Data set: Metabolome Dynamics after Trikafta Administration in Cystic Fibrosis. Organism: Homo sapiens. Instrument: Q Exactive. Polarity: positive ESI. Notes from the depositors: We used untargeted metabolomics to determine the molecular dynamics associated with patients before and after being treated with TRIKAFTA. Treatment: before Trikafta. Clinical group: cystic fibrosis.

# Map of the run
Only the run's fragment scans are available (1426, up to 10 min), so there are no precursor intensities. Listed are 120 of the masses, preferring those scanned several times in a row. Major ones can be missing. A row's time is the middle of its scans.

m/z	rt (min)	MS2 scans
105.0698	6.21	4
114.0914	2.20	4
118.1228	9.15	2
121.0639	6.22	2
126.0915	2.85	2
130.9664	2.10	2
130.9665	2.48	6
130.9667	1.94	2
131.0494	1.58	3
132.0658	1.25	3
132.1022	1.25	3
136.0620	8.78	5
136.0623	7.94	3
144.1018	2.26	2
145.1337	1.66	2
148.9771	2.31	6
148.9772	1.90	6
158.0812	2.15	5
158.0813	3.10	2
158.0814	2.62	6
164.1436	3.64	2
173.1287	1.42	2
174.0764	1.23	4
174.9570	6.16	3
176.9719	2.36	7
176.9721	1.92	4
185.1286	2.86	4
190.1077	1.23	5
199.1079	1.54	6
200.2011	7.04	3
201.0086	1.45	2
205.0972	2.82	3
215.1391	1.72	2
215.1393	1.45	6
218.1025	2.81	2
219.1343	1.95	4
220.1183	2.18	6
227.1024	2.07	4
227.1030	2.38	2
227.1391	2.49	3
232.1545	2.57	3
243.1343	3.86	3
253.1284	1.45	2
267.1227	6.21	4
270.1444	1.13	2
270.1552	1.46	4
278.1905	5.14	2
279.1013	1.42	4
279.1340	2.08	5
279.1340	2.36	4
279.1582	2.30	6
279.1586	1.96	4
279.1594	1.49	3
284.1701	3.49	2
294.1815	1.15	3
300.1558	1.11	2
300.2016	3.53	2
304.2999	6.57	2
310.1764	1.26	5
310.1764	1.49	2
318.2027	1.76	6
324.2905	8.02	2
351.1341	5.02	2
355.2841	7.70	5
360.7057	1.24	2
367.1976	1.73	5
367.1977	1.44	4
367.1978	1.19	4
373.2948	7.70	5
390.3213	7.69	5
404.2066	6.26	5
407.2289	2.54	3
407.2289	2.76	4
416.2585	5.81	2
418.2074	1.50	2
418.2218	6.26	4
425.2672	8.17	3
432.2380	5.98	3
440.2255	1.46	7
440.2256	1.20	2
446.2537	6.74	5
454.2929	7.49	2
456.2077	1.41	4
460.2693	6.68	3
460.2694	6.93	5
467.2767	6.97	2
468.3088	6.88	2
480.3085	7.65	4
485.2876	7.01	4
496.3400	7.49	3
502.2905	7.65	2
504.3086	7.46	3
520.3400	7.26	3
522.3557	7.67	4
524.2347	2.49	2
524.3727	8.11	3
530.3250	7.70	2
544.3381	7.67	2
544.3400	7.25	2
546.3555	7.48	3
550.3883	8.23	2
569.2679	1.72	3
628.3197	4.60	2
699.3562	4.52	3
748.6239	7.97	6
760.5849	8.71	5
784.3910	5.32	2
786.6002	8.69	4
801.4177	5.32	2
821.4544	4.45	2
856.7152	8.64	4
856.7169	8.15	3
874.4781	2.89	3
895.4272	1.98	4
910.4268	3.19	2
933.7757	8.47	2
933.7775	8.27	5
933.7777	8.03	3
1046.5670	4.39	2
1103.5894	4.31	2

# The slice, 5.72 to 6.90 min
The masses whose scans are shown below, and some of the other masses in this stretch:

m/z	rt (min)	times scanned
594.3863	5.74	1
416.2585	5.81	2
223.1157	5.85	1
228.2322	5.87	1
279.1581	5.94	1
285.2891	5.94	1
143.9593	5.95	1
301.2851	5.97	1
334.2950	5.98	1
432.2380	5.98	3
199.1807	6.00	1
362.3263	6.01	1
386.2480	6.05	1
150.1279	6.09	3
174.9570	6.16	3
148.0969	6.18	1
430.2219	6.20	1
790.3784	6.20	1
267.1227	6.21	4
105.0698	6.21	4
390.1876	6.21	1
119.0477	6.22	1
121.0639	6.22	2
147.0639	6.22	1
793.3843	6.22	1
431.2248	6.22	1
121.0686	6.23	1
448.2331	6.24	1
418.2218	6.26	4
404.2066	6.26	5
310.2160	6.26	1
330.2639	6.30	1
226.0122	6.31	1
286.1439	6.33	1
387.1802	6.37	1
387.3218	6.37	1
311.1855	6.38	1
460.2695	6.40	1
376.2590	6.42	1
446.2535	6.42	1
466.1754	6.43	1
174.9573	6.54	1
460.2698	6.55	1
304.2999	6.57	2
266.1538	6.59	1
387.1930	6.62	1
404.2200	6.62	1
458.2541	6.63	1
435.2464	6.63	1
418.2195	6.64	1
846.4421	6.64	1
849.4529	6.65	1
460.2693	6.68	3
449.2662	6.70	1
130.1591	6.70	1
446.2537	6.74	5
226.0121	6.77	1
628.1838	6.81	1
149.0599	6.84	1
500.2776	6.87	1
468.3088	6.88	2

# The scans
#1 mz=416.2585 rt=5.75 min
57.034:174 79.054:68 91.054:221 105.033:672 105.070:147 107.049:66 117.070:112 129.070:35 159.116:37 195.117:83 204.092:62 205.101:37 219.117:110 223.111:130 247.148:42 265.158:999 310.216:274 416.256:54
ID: Best ion formula, uncertain: C28H34NO2+. Class: Benzene and substituted derivatives.
Assigned peaks: 57.034 = C3H5O+ | 79.054 = C6H7+ | 91.054 = C7H7+ | 105.033 = C7H5O+ | 105.070 = C8H9+ | 107.049 = C7H7O+ | 117.070 = C9H9+ | 195.117 = C15H15+ | 219.117 = C17H15+ | 247.148 = C19H19+ | 265.158 = C19H21O+ | 310.216 = C21H28NO+ | 416.256 = C28H34NO2+ (precursor)

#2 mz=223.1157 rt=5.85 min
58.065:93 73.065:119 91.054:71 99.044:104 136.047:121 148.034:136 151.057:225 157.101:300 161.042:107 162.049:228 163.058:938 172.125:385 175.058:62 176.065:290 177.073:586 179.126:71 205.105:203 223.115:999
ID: Likely formula C13H18OS ([M+H]+, ion C13H19OS+). Class: Thiophenols.
Assigned peaks: 73.065 = C4H9O+ | 91.054 = C7H7+ | 148.034 = C9H8S+• | 151.057 = C9H11S+ (C4H8O lost) | 157.101 = C12H13+ | 161.042 = C10H9S+ | 162.049 = C10H10S+• | 163.058 = C10H11S+ (C3H8O lost) | 172.125 = C13H16+• | 175.058 = C11H11S+ | 176.065 = C11H12S+• | 177.073 = C11H13S+ (C2H6O lost) | 205.105 = C13H17S+ (H2O lost) | 223.115 = C13H19OS+ (precursor)

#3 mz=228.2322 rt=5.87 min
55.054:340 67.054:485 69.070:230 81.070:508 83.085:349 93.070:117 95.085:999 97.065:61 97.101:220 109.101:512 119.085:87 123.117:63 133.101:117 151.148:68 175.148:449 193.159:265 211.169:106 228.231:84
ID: The ion is C14H30NO+.
Assigned peaks: 55.054 = C4H7+ | 67.054 = C5H7+ | 69.070 = C5H9+ | 81.070 = C6H9+ | 83.085 = C6H11+ | 93.070 = C7H9+ | 95.085 = C7H11+ | 97.065 = C6H9O+ | 97.101 = C7H13+ | 109.101 = C8H13+ | 123.117 = C9H15+ | 151.148 = C11H19+ | 228.231 = C14H30NO+ (precursor)

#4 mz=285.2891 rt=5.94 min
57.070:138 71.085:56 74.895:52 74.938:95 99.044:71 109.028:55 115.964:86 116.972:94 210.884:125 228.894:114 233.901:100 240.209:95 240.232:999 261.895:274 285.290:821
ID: Best ion formula, uncertain: C17H37N2O+. A better scan would help confirm this.
Structure candidates for C17H36N2O [M+H]+, most likely first: N-[3-(Dimethylamino)propyl]dodecanamide, CCCCCCCCCCCC(=O)NCCCN(C)C, p=14% | something else, p=86%
Assigned peaks: 57.070 = C4H9+ | 71.085 = C5H11+ | 240.232 = C15H30NO+ (C2H7N lost) | 285.290 = C17H37N2O+ (precursor)

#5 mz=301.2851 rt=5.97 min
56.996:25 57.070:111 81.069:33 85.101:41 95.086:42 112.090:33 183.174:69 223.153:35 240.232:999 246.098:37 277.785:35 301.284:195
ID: [M+H]+ of C17H36N2O2; probably lauramidopropyl dimethylamine oxide, CCCCCCCCCCCC(=O)NCCC[N+](C)(C)[O-] or a near isomer. Class: Fatty Acyls.
Assigned peaks: 57.070 = C4H9+ | 85.101 = C6H13+ | 95.086 = C7H11+ | 183.174 = C12H23O+ | 240.232 = C15H30NO+ (C2H7NO lost) | 301.284 = C17H37N2O2+ (precursor)

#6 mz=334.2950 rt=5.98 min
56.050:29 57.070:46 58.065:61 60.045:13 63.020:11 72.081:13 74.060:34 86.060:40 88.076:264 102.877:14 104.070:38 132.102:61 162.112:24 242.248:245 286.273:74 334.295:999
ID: The ion is C18H40NO4+. Class: Organonitrogen compounds.
Assigned peaks: 56.050 = C3H6N+ | 57.070 = C4H9+ | 58.065 = C3H8N+ | 60.045 = C2H6NO+ | 72.081 = C4H10N+ | 74.060 = C3H8NO+ | 86.060 = C4H8NO+ | 88.076 = C4H10NO+ | 104.070 = C4H10NO2+ | 132.102 = C6H14NO2+ | 162.112 = C7H16NO3+ | 242.248 = C15H32NO+ (C3H8O3 lost) | 286.273 = C17H36NO2+ (CH4O2 lost) | 334.295 = C18H40NO4+ (precursor)

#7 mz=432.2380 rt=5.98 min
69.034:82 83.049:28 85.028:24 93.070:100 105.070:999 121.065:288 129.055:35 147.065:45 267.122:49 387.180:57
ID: Best ion formula, uncertain: C24H34NO6+.
Assigned peaks: 69.034 = C4H5O+ | 93.070 = C7H9+ | 105.070 = C8H9+ | 121.065 = C8H9O+ | 147.065 = C6H11O4+ | 267.122 = C14H19O5+ | 387.180 = C22H27O6+ (C2H7N lost)

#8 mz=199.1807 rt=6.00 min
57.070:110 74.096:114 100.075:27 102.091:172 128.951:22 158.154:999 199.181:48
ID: The ion is C11H23N2O+. Class: Organic carbonic acids and derivatives.
Assigned peaks: 57.070 = C4H9+ | 74.096 = C4H12N+ | 102.091 = C5H12NO+ (C6H11N lost) | 158.154 = C9H20NO+ (C2H3N lost) | 199.181 = C11H23N2O+ (precursor)

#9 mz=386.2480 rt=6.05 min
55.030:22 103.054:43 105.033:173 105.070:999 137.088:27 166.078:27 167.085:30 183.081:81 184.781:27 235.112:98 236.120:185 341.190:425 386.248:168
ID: Best ion formula, uncertain: C27H32NO+.
Assigned peaks: 103.054 = C8H7+ | 105.033 = C7H5O+ | 105.070 = C8H9+ | 183.081 = C13H11O+ | 235.112 = C17H15O+ | 236.120 = C17H16O+• | 341.190 = C25H25O+ (C2H7N lost) | 386.248 = C27H32NO+ (precursor)

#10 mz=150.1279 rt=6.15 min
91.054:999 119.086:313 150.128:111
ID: The ion is C10H16N+. Class: Benzene and substituted derivatives.
Assigned peaks: 91.054 = C7H7+ (C3H9N lost) | 119.086 = C9H11+ (CH5N lost) | 150.128 = C10H16N+ (precursor)

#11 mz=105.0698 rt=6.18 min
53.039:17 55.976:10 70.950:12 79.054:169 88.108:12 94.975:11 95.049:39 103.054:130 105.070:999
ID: The ion is C8H9+. May be an in-source fragment.
Assigned peaks: 53.039 = C4H5+ (C4H4 lost) | 79.054 = C6H7+ (C2H2 lost) | 105.070 = C8H9+ (precursor)

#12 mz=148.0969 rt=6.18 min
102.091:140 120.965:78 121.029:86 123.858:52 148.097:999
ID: The ion is C6H14NO3+.

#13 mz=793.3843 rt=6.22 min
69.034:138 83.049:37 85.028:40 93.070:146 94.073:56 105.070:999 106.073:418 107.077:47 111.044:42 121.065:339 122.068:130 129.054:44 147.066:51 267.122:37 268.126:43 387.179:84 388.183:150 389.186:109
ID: Small ions: 121.065 C8H9O+, 105.070 C8H9+, 93.070 C7H9+, 69.034 C4H5O+.

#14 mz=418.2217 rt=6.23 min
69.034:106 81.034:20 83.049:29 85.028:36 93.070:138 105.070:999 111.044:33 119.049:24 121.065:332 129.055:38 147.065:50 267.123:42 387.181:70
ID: Level 4: C22H29N5O2 | [M+Na]+.
Assigned peaks: 69.034 = C4H5O+ | 93.070 = C7H9+ | 105.070 = C8H9+ | 121.065 = C8H9O+ | 387.181 = C21H24N4NaO2+ (CH5N lost)

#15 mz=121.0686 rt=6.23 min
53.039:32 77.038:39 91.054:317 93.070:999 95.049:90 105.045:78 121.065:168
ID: No annotation.

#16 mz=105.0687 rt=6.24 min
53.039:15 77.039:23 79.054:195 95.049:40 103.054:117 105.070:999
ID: The ion is C8H9+.
Assigned peaks: 53.039 = C4H5+ (C4H4 lost) | 77.039 = C6H5+ (C2H4 lost) | 79.054 = C6H7+ (C2H2 lost) | 105.070 = C8H9+ (precursor)

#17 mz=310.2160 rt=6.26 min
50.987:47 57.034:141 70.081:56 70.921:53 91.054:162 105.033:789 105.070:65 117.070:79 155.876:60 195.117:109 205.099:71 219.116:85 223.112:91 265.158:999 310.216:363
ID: The ion is C21H28NO+. Class: Benzene and substituted derivatives.
Assigned peaks: 57.034 = C3H5O+ | 91.054 = C7H7+ | 105.033 = C7H5O+ | 105.070 = C8H9+ | 117.070 = C9H9+ | 195.117 = C15H15+ | 223.112 = C16H15O+ (C5H13N lost) | 265.158 = C19H21O+ (C2H7N lost) | 310.216 = C21H28NO+ (precursor)

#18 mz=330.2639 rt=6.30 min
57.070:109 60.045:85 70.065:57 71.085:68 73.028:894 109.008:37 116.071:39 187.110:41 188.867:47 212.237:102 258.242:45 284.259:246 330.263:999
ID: The ion is C18H36NO4+.
Assigned peaks: 57.070 = C4H9+ | 60.045 = C2H6NO+ | 70.065 = C4H8N+ | 71.085 = C5H11+ | 73.028 = C3H5O2+ | 116.071 = C5H10NO2+ | 212.237 = C14H30N+ | 258.242 = C15H32NO2+ (C3H4O2 lost) | 284.259 = C17H34NO2+ (CH2O2 lost) | 330.263 = C18H36NO4+ (precursor)

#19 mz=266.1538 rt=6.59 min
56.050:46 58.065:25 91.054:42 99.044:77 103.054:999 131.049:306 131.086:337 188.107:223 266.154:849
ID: Likely formula C18H19NO ([M+H]+, ion C18H20NO+).
Structure candidates for C18H19NO [M+H]+, most likely first: N-(4-methylphenyl)-1-phenylcyclobutane-1-carboxamide, Cc1ccc(NC(=O)C2(c3ccccc3)CCC2)cc1, p=7% | 3-phenyl-N-(4-propylphenyl)prop-2-enamide, CCCc1ccc(NC(=O)C=Cc2ccccc2)cc1, p=4% | something else, p=89%
Assigned peaks: 56.050 = C3H6N+ | 91.054 = C7H7+ | 103.054 = C8H7+ | 131.049 = C9H7O+ | 131.086 = C10H11+ | 188.107 = C12H14NO+ (C6H6 lost) | 266.154 = C18H20NO+ (precursor)

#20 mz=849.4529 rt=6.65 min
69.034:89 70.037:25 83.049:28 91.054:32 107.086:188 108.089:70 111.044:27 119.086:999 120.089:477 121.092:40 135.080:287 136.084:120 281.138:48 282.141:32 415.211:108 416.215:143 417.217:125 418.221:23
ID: Small ions: 135.080 C9H11O+, 119.086 C9H11+, 107.086 C8H11+, 69.034 C4H5O+.

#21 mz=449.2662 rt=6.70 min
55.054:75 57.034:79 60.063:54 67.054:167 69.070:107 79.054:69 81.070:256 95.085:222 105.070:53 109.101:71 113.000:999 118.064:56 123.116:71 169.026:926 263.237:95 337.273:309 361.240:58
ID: Tentatively CCCCCC=CCC=CCCCCCCCC(=O)OCC(O)COP(=O)(O)OC or a related isomer (C22H41O7P, [M+H]+).
Assigned peaks: 55.054 = C4H7+ | 57.034 = C3H5O+ | 67.054 = C5H7+ | 69.070 = C5H9+ | 79.054 = C6H7+ | 81.070 = C6H9+ | 95.085 = C7H11+ | 105.070 = C8H9+ | 109.101 = C8H13+ | 113.000 = CH6O4P+ | 123.116 = C9H15+ | 169.026 = C4H10O5P+ | 263.237 = C18H31O+ | 337.273 = C21H37O3+

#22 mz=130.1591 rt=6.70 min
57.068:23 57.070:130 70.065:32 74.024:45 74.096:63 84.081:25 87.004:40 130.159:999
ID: The ion is C8H20N+.
Assigned peaks: 57.070 = C4H9+ (C4H11N lost) | 74.096 = C4H12N+ (C4H8 lost) | 130.159 = C8H20N+ (precursor)

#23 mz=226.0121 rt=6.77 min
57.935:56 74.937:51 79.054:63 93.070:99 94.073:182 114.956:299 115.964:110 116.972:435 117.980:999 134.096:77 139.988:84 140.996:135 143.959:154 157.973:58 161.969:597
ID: Likely inorganic or metal-containing ion.

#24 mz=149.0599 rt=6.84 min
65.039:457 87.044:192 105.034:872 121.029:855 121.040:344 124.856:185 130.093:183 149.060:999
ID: The ion is C9H9O2+.
Structure candidates for C9H10O3 [M+H-H2O]+, most likely first: Ethyl salicylate, CCOC(=O)c1ccccc1O, p=36% | 2-Ethoxybenzoic acid, CCOc1ccccc1C(=O)O, p=3% | something else, p=61%
Assigned peaks: 65.039 = C5H5+ (C4H4O2 lost) | 105.034 = C7H5O+ (C2H4O lost) | 121.029 = C7H5O2+ (C2H4 lost) | 149.060 = C9H9O2+ (precursor)

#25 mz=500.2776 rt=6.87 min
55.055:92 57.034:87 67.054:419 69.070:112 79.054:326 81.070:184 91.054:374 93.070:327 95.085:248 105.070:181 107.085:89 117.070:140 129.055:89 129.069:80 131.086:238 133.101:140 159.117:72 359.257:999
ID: LPE 20:5, C25H42NO7P, [M+H]+; lysophosphatidylethanolamine by its class-specific fragments.
Assigned peaks: 55.055 = C4H7+ | 57.034 = C3H5O+ | 67.054 = C5H7+ | 69.070 = C5H9+ | 79.054 = C6H7+ | 81.070 = C6H9+ | 91.054 = C7H7+ | 93.070 = C7H9+ | 95.085 = C7H11+ | 105.070 = C8H9+ | 107.085 = C8H11+ | 117.070 = C9H9+ | 129.055 = C6H9O3+ | 129.069 = C10H9+ | 131.086 = C10H11+ | 133.101 = C10H13+ | 159.117 = C12H15+ | 359.257 = C23H35O3+

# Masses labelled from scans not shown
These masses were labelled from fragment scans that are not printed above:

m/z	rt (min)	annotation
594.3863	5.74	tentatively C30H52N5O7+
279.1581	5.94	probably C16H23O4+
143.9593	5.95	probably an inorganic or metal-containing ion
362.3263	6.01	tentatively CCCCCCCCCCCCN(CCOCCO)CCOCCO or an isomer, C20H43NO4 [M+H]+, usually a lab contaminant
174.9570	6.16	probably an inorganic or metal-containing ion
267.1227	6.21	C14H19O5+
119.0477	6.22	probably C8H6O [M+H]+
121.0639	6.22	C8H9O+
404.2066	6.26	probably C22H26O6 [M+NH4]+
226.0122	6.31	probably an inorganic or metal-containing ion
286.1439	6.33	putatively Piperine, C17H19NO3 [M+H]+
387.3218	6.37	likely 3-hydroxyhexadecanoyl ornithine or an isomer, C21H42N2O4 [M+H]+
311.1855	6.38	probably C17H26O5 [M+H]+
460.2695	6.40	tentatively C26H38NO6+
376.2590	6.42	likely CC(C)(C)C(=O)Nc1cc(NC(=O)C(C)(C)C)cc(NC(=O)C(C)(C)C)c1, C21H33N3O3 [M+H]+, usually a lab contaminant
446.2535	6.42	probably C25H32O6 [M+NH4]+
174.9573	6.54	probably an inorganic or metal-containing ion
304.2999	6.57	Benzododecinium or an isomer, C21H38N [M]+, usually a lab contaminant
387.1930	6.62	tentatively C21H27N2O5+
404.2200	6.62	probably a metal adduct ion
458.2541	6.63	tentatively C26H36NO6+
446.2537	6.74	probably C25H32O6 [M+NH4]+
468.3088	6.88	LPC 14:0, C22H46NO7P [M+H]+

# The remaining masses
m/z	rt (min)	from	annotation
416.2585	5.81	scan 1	tentatively C28H34NO2+
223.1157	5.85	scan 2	probably C13H18OS [M+H]+
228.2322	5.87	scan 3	C14H30NO+
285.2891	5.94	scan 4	tentatively C17H37N2O+
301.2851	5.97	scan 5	likely lauramidopropyl dimethylamine oxide or an isomer, C17H36N2O2 [M+H]+, usually a lab contaminant
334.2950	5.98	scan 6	C18H40NO4+
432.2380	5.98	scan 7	tentatively C24H34NO6+
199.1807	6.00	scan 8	C11H23N2O+
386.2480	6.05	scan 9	tentatively C27H32NO+
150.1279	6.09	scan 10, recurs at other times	C10H16N+ (perhaps background, or a peak's tail)
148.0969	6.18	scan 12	probably C6H14NO3+
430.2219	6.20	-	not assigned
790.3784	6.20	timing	probably [2M+NH4]+ of the molecule that gives 404.2066 (C22H26O6)
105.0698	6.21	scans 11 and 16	C8H9+
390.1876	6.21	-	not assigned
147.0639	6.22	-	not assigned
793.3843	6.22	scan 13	not assigned
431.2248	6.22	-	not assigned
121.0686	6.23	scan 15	not assigned
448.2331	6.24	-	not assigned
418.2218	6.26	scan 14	probably C22H29N5O2 [M+Na]+
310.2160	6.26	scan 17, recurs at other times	C21H28NO+ (perhaps background, or a peak's tail)
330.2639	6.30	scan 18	C18H36NO4+
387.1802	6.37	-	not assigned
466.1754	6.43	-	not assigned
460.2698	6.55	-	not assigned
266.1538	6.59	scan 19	probably C18H19NO [M+H]+
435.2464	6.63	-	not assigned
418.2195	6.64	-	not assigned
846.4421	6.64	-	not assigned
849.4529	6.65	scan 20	not assigned
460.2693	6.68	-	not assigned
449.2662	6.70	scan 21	tentatively CCCCCC=CCC=CCCCCCCCC(=O)OCC(O)COP(=O)(O)OC or an isomer, C22H41O7P [M+H]+
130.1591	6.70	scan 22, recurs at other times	C8H20N+ (perhaps background, or a peak's tail)
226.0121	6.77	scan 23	probably an inorganic or metal-containing ion
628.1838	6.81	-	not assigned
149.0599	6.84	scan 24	C9H9O2+
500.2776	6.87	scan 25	LPE 20:5, C25H42NO7P [M+H]+

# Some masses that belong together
- At 6.26 min, 2 masses probably come from one molecule, C22H26O6: 404.2066 [M+NH4]+ and 790.3784 [2M+NH4]+.